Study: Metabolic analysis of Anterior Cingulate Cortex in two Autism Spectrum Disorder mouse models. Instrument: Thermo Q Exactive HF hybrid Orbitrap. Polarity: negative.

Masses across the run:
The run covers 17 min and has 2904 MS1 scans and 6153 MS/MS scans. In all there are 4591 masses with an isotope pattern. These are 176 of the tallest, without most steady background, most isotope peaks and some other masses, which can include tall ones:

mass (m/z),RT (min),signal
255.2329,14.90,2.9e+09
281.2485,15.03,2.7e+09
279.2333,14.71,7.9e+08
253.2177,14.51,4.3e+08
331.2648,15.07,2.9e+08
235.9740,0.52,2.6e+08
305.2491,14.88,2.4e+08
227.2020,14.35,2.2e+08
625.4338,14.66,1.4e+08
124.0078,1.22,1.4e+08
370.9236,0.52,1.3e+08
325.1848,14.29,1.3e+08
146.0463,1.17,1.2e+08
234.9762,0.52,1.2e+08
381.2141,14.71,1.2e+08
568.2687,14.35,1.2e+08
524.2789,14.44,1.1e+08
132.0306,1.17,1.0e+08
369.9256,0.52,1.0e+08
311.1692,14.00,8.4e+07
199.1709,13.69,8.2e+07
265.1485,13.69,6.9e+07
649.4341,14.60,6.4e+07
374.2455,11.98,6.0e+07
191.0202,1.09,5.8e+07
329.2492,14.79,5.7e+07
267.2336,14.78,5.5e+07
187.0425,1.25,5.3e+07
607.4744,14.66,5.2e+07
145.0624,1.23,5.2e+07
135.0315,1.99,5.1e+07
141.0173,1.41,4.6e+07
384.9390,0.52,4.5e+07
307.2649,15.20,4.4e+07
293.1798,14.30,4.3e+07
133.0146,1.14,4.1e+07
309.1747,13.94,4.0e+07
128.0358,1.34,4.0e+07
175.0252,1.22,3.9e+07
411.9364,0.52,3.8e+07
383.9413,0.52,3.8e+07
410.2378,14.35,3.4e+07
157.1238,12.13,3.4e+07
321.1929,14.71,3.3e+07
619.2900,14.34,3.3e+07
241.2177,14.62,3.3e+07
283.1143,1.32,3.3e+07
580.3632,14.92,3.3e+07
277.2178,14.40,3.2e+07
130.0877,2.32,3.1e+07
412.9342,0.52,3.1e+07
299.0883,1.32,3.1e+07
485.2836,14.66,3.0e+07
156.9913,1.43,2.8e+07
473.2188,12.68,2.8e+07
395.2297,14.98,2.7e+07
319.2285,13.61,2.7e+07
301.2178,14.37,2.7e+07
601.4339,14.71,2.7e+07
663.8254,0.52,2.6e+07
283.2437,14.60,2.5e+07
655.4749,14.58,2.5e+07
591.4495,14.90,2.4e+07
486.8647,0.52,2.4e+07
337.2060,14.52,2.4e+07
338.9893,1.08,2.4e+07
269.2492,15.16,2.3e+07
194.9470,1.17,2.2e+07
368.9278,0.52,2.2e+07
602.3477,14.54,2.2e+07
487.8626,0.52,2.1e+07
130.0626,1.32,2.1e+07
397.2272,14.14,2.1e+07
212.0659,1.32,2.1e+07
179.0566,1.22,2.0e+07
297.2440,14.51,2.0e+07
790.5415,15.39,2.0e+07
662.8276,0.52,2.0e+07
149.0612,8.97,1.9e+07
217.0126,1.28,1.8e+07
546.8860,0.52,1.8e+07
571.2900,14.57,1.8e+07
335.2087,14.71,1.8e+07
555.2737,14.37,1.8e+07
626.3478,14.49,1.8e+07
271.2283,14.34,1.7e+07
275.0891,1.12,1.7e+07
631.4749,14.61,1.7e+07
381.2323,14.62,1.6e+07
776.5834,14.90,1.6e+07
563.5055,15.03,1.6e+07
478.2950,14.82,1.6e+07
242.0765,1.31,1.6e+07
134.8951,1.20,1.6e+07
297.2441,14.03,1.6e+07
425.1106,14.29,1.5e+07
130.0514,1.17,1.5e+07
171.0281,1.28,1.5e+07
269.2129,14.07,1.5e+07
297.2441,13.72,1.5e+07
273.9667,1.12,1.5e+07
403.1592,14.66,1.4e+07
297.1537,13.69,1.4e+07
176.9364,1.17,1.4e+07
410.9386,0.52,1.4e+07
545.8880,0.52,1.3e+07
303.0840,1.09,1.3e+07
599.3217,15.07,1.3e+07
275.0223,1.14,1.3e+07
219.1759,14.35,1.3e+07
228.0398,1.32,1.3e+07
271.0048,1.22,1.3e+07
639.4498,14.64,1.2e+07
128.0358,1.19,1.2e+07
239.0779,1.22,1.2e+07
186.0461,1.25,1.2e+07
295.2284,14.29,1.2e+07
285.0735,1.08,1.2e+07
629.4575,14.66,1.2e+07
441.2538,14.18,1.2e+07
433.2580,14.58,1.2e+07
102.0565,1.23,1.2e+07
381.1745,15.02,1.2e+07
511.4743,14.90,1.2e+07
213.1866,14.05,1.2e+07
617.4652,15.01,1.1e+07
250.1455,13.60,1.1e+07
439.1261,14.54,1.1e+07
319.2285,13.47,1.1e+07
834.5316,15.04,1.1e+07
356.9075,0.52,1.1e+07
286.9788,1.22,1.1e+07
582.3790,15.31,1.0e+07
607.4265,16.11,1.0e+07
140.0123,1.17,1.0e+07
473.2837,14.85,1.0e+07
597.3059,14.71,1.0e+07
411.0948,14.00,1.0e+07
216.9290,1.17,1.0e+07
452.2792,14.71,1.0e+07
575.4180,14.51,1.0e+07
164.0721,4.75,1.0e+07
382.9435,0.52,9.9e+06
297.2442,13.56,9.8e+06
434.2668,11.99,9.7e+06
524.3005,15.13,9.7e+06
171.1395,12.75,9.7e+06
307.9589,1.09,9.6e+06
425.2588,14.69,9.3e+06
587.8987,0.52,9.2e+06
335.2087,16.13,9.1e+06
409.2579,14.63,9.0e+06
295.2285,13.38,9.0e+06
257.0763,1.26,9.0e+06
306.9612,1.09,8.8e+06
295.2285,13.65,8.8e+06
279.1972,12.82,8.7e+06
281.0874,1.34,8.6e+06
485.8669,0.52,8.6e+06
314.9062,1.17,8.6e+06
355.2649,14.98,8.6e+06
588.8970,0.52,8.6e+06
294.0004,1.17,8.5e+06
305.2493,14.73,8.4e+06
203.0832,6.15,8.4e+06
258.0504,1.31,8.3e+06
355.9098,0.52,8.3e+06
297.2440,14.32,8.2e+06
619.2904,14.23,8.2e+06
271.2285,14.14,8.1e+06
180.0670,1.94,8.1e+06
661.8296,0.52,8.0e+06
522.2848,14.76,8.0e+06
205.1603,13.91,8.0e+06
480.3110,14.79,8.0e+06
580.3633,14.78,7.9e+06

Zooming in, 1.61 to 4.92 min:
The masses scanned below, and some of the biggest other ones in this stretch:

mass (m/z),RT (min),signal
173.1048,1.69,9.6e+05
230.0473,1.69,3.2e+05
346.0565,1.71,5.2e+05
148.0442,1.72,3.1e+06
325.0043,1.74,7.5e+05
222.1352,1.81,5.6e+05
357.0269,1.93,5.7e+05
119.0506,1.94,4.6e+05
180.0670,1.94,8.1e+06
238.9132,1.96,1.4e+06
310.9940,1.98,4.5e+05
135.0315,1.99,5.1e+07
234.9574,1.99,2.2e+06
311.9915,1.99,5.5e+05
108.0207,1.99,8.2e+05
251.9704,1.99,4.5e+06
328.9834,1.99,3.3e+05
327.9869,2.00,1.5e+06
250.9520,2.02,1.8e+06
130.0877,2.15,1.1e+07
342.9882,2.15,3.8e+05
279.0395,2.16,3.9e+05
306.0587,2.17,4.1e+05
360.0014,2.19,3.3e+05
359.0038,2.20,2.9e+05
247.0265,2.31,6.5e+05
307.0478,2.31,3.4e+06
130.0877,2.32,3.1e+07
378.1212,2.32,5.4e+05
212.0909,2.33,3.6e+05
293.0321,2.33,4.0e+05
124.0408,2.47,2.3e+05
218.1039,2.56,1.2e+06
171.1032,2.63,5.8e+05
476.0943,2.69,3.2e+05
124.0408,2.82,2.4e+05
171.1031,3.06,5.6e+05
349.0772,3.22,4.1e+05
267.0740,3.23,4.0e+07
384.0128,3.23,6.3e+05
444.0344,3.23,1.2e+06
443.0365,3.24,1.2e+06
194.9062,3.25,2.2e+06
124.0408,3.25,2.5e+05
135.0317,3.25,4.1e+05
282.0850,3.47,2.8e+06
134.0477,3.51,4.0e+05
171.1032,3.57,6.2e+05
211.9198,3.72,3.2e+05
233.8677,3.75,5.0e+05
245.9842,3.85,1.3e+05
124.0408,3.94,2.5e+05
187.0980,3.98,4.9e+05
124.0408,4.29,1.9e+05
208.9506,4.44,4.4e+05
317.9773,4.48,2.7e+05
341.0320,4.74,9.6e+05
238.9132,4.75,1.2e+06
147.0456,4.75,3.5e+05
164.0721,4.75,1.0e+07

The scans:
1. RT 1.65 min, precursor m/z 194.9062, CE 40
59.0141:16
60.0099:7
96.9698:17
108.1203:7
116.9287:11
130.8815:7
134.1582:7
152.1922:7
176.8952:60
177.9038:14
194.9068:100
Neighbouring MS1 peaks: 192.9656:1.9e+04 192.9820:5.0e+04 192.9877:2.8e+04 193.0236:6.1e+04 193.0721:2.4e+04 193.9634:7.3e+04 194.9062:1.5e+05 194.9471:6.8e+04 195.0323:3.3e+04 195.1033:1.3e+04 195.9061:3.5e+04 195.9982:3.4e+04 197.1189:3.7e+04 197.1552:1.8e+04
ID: Reads as inorganic or metal-containing ion. Estimated probability 0.80.

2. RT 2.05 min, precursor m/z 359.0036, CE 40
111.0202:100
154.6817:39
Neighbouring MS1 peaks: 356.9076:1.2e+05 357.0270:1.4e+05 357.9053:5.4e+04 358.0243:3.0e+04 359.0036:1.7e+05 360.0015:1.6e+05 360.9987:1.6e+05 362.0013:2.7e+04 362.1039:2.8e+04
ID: Reads as inorganic or metal-containing ion. A better scan would help confirm this. Estimated probability 0.78.

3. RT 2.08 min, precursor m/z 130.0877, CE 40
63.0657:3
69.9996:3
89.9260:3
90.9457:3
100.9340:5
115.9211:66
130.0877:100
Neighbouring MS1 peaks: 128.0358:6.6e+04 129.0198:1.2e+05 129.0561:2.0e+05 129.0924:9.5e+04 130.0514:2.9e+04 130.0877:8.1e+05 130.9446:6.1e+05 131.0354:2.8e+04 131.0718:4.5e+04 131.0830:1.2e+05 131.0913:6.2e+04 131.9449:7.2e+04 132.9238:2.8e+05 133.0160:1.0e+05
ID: Composition C6H12NO2-; not identified further.

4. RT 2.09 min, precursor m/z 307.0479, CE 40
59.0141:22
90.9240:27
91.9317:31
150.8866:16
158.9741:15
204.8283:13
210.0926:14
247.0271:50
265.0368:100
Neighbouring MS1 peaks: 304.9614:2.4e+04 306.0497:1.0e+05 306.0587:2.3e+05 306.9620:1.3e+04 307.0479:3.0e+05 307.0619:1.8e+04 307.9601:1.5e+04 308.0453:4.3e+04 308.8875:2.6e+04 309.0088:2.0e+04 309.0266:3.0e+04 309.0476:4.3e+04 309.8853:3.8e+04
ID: Tentative composition C14H11O8-.

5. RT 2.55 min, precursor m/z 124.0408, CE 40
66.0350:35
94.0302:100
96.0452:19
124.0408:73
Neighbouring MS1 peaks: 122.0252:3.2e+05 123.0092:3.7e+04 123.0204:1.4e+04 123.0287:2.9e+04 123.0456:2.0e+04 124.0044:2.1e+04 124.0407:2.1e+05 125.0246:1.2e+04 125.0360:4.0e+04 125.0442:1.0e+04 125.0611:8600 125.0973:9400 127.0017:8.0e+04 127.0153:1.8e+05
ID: Ion C6H6NO2-, likely [M-H]- of C6H7NO2; structure open. Estimated probability 1.00. Likely class: Organooxygen compounds.
Possible structures for C6H7NO2 [M-H]- (probability):
  0.24 5-(hydroxymethyl)-1H-pyrrole-2-carbaldehyde, O=Cc1ccc(CO)[nH]1
  0.13 4-(hydroxymethyl)-1H-pyrrole-2-carbaldehyde, O=Cc1cc(CO)c[nH]1
  0.09 3-(hydroxymethyl)-1H-pyrrole-2-carbaldehyde, O=Cc1[nH]ccc1CO
  0.54 not listed
Peak formulas, by exact mass:
  124.0408: C6H6NO2- (precursor)
  96.0452: C5H6NO-
  94.0302: C5H4NO-
  66.0350: C4H4N-

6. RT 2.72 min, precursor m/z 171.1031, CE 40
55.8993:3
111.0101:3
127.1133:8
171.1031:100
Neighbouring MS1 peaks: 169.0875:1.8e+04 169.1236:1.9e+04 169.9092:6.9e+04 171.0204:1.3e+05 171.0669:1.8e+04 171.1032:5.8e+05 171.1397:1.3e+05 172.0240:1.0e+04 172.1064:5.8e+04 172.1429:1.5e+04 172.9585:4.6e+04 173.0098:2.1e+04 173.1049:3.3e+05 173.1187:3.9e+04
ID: Composition C9H15O3-; not identified further. Estimated probability 0.97.
Peak formulas, by exact mass:
  171.1031: C9H15O3- (precursor)
  127.1133: C8H15O-

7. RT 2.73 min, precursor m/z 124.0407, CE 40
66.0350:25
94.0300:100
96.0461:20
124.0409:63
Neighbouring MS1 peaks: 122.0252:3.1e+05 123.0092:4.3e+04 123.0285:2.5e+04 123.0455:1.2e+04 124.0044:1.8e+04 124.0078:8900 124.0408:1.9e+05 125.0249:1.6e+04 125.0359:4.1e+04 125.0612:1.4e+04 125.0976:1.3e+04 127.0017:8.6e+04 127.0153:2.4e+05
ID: Ion C6H6NO2-, likely [M-H]- of C6H7NO2; structure open. Estimated probability 1.00. Likely class: Organooxygen compounds.
Possible structures for C6H7NO2 [M-H]- (probability):
  0.24 5-(hydroxymethyl)-1H-pyrrole-2-carbaldehyde, O=Cc1ccc(CO)[nH]1
  0.13 4-(hydroxymethyl)-1H-pyrrole-2-carbaldehyde, O=Cc1cc(CO)c[nH]1
  0.09 3-(hydroxymethyl)-1H-pyrrole-2-carbaldehyde, O=Cc1[nH]ccc1CO
  0.54 not listed
Peak formulas, by exact mass:
  124.0409: C6H6NO2- (precursor)
  96.0461: C5H6NO-
  94.0300: C5H4NO-
  66.0350: C4H4N-

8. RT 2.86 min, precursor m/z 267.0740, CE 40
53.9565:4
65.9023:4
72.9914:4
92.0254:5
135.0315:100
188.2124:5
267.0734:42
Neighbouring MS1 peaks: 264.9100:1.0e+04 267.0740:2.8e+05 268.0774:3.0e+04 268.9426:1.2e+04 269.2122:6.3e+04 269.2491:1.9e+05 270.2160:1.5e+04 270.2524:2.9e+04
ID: Ion C10H11N4O5-, likely [M-H]- of C10H12N4O5; structure open. Estimated probability 0.99.
Peak formulas, by exact mass:
  267.0734: C10H11N4O5- (precursor)
  135.0315: C5H3N4O-
  92.0254: C4H2N3-

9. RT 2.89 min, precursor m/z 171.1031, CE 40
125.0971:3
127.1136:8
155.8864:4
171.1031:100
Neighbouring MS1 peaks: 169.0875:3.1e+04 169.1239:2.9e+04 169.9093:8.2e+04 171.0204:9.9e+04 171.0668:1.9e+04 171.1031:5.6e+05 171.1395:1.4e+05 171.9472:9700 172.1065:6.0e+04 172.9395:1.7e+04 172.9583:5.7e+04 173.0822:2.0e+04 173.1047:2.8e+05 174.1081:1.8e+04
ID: Composition C9H15O3-; not identified further. Estimated probability 0.99.
Peak formulas, by exact mass:
  171.1031: C9H15O3- (precursor)
  127.1136: C8H15O-
  125.0971: C8H13O-

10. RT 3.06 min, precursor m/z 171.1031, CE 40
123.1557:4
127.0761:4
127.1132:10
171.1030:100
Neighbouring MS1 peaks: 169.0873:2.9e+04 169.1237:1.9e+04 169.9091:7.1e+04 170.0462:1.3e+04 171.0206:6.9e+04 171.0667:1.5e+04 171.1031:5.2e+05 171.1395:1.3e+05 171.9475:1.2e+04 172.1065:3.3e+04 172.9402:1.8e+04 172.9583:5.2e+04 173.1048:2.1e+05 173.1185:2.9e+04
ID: Composition C9H15O3-; not identified further. Estimated probability 0.99.
Peak formulas, by exact mass:
  171.1030: C9H15O3- (precursor)
  127.1132: C8H15O-
  127.0761: C7H11O2-

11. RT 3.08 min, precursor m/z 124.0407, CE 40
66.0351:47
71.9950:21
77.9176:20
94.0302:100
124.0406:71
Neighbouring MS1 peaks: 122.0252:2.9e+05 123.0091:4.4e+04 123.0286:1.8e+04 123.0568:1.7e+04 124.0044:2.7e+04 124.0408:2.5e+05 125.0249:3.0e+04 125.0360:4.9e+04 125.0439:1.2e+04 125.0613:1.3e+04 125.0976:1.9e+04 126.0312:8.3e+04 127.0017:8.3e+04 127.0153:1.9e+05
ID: Ion C6H6NO2-, likely [M-H]- of C6H7NO2; structure open. Estimated probability 0.91.
Possible structures for C6H7NO2 [M-H]- (probability):
  0.12 5-(hydroxymethyl)-1H-pyrrole-2-carbaldehyde, O=Cc1ccc(CO)[nH]1
  0.04 3-Hydroxypyridine-2-methanol, OCc1ncccc1O
  0.84 not listed
Peak formulas, by exact mass:
  124.0406: C6H6NO2- (precursor)
  94.0302: C5H4NO-
  66.0351: C4H4N-

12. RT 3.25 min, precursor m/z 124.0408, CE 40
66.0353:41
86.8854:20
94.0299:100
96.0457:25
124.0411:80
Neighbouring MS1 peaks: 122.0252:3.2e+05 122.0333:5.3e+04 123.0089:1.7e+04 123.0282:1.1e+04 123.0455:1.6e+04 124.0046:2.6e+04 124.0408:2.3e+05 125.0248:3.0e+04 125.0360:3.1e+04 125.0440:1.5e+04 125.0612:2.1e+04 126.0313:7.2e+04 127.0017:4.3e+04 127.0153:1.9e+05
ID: Ion C6H6NO2-, likely [M-H]- of C6H7NO2; structure open. Estimated probability 0.99.
Possible structures for C6H7NO2 [M-H]- (probability):
  0.24 5-(hydroxymethyl)-1H-pyrrole-2-carbaldehyde, O=Cc1ccc(CO)[nH]1
  0.13 4-(hydroxymethyl)-1H-pyrrole-2-carbaldehyde, O=Cc1cc(CO)c[nH]1
  0.09 3-(hydroxymethyl)-1H-pyrrole-2-carbaldehyde, O=Cc1[nH]ccc1CO
  0.54 not listed
Peak formulas, by exact mass:
  124.0411: C6H6NO2- (precursor)
  96.0457: C5H6NO-
  94.0299: C5H4NO-
  66.0353: C4H4N-

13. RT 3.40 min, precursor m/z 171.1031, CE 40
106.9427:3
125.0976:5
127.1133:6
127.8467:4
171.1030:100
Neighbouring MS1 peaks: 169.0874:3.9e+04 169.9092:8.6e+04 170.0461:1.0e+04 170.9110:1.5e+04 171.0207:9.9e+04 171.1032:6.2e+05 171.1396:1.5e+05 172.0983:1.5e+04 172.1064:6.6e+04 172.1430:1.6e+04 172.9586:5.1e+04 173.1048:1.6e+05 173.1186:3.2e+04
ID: Composition C9H15O3-; not identified further. Estimated probability 0.99.
Peak formulas, by exact mass:
  171.1030: C9H15O3- (precursor)
  127.1133: C8H15O-
  125.0976: C8H13O-

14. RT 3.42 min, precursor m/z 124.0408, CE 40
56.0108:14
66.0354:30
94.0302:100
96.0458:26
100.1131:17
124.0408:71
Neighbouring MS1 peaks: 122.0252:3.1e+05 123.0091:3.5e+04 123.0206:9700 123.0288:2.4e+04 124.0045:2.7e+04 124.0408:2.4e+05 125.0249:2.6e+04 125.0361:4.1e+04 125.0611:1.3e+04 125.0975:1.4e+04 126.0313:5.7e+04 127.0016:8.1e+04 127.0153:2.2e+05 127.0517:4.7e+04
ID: Ion C6H6NO2-, likely [M-H]- of C6H7NO2; structure open. Estimated probability 0.93.
Possible structures for C6H7NO2 [M-H]- (probability):
  0.06 3-Hydroxypyridine-2-methanol, OCc1ncccc1O
  0.04 6-(hydroxymethyl)pyridin-3-ol, OCc1ccc(O)cn1
  0.90 not listed
Peak formulas, by exact mass:
  124.0408: C6H6NO2- (precursor)
  96.0458: C5H6NO-
  94.0302: C5H4NO-
  66.0354: C4H4N-

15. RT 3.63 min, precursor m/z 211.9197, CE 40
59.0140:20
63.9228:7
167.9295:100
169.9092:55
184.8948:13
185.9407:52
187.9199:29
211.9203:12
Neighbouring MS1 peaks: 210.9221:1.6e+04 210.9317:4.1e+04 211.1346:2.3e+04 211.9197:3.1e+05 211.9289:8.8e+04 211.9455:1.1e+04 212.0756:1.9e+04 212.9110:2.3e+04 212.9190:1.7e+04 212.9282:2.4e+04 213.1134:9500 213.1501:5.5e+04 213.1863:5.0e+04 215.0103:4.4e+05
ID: Reads as inorganic or metal-containing ion. Estimated probability 0.80.

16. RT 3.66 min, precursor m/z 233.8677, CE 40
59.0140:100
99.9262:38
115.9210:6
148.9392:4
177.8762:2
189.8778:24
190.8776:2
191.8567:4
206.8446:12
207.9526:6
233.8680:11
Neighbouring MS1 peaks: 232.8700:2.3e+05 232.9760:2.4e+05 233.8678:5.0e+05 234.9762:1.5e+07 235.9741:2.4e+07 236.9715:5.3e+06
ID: Reads as inorganic or metal-containing ion. Estimated probability 0.80.

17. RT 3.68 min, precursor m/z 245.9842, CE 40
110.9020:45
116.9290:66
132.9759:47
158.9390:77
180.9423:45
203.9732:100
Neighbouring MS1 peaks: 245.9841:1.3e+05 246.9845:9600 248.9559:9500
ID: Reads as inorganic or metal-containing ion. Estimated probability 0.80.

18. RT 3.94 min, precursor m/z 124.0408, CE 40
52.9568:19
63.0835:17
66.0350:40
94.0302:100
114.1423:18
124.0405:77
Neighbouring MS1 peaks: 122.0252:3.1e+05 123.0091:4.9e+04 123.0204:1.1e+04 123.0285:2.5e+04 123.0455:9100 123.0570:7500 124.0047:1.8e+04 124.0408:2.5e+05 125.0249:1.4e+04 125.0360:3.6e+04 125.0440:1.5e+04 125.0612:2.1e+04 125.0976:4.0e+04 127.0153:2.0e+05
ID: Ion C6H6NO2-, likely [M-H]- of C6H7NO2; structure open. Estimated probability 0.99.
Possible structures for C6H7NO2 [M-H]- (probability):
  0.11 5-(hydroxymethyl)-1H-pyrrole-2-carbaldehyde, O=Cc1ccc(CO)[nH]1
  0.11 4-(hydroxymethyl)-1H-pyrrole-2-carbaldehyde, O=Cc1cc(CO)c[nH]1
  0.04 3-(hydroxymethyl)-1H-pyrrole-2-carbaldehyde, O=Cc1[nH]ccc1CO
  0.74 not listed
Peak formulas, by exact mass:
  124.0405: C6H6NO2- (precursor)
  94.0302: C5H4NO-
  66.0350: C4H4N-

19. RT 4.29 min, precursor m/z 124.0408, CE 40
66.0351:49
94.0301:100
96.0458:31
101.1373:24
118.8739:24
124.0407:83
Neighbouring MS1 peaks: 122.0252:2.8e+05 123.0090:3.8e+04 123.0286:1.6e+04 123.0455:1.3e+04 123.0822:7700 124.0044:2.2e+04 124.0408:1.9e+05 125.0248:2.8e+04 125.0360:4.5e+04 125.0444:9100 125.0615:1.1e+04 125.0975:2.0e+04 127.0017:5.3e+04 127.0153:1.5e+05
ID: Ion C6H6NO2-, likely [M-H]- of C6H7NO2; structure open. Estimated probability 0.98. Likely class: Organooxygen compounds.
Possible structures for C6H7NO2 [M-H]- (probability):
  0.24 5-(hydroxymethyl)-1H-pyrrole-2-carbaldehyde, O=Cc1ccc(CO)[nH]1
  0.13 4-(hydroxymethyl)-1H-pyrrole-2-carbaldehyde, O=Cc1cc(CO)c[nH]1
  0.09 3-(hydroxymethyl)-1H-pyrrole-2-carbaldehyde, O=Cc1[nH]ccc1CO
  0.54 not listed
Peak formulas, by exact mass:
  124.0407: C6H6NO2- (precursor)
  96.0458: C5H6NO-
  94.0301: C5H4NO-
  66.0351: C4H4N-

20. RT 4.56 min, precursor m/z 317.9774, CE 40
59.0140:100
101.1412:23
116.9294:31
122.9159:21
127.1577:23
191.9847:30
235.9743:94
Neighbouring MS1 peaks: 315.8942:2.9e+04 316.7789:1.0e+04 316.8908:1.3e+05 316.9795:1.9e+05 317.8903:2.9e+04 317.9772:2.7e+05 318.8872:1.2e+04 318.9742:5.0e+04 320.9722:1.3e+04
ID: Reads as salt cluster ion (C6H11NO8PNaK-). A better scan would help confirm this. Estimated probability 0.81.

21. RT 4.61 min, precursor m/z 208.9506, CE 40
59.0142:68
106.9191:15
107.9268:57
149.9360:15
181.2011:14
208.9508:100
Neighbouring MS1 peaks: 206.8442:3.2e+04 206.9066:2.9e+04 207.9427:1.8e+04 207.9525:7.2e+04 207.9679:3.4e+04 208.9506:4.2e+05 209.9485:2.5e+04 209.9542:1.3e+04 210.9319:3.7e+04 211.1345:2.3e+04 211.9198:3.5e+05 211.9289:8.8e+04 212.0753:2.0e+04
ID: Reads as inorganic or metal-containing ion. Estimated probability 0.80.

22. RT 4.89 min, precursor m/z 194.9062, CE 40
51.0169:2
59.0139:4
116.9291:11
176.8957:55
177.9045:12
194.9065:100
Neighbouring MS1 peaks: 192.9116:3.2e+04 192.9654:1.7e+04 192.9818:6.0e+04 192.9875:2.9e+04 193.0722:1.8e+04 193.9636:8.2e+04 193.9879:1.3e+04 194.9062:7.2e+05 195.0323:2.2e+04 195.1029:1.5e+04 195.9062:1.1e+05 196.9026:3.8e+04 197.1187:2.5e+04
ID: Reads as inorganic or metal-containing ion. Estimated probability 0.80.

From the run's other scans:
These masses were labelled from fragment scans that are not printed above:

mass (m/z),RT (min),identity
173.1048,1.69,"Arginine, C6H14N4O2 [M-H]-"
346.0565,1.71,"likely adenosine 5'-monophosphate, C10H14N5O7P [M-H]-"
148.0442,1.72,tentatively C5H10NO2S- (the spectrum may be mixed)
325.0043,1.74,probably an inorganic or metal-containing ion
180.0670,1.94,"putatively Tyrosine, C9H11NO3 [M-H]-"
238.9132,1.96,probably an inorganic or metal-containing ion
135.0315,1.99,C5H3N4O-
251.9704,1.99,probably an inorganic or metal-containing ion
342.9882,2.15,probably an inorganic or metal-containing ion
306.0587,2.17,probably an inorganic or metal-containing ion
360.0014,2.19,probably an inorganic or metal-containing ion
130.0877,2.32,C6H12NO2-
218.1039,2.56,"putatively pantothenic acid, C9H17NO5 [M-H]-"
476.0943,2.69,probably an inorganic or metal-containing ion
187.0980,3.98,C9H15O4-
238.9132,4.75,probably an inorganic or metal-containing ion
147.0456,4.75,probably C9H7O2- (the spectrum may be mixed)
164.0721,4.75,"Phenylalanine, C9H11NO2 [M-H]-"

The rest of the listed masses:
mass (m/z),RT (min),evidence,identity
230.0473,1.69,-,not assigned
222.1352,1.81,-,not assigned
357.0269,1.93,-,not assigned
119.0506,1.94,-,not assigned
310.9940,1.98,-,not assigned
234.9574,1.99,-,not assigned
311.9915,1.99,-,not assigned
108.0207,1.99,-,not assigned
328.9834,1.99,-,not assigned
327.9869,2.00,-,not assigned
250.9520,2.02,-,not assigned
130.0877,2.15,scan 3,probably C6H12NO2-
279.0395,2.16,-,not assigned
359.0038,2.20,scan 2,probably an inorganic or metal-containing ion
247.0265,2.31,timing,probably [M-H]- of the molecule that gives 307.0478 (tentatively C12H8O6)
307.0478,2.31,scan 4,"tentatively C14H11O8-, which with 247.0265 and 293.0321 fits [M+CH3COO]- of C12H8O6"
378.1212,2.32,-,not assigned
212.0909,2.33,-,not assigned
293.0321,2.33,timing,probably [M+HCOO]- of the molecule that gives 307.0478 (tentatively C12H8O6)
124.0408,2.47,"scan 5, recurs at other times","probably C6H7NO2 [M-H]- (perhaps background, or a peak's tail)"
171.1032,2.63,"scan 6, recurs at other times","C9H15O3- (perhaps background, or a peak's tail)"
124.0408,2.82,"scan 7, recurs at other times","probably C6H7NO2 [M-H]- (perhaps background, or a peak's tail)"
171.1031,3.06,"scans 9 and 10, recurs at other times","C9H15O3- (perhaps background, or a peak's tail)"
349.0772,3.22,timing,probably [M-H+CH3COONa]- of the molecule that gives 267.0740 (C10H12N4O5)
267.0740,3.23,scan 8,probably C10H12N4O5 [M-H]-
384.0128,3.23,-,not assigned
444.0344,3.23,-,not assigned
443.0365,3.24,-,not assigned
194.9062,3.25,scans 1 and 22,probably an inorganic or metal-containing ion
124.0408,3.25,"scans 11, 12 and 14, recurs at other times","probably C6H7NO2 [M-H]- (perhaps background, or a peak's tail)"
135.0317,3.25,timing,probably an in-source fragment of the molecule that gives 267.0740 (C10H12N4O5)
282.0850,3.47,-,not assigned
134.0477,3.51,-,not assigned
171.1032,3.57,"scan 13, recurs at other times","C9H15O3- (perhaps background, or a peak's tail)"
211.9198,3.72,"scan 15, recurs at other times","probably an inorganic or metal-containing ion (perhaps background, or a peak's tail)"
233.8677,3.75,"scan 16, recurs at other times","probably an inorganic or metal-containing ion (perhaps background, or a peak's tail)"
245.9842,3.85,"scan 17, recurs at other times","probably an inorganic or metal-containing ion (perhaps background, or a peak's tail)"
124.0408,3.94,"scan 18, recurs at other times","probably C6H7NO2 [M-H]- (perhaps background, or a peak's tail)"
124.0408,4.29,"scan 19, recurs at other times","probably C6H7NO2 [M-H]- (perhaps background, or a peak's tail)"
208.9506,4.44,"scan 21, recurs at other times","probably an inorganic or metal-containing ion (perhaps background, or a peak's tail)"
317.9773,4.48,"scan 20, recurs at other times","probably a salt cluster ion (perhaps background, or a peak's tail)"
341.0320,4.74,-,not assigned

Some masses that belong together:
- At 2.31 min, 3 masses probably come from one molecule, C12H8O6: 307.0478 [M+CH3COO]-, 247.0265 [M-H]- and 293.0321 [M+HCOO]-.
- At 3.23 min, 3 masses probably come from one molecule, C10H12N4O5: 267.0740 [M-H]-, 349.0772 [M-H+CH3COONa]- and 135.0317 fragment.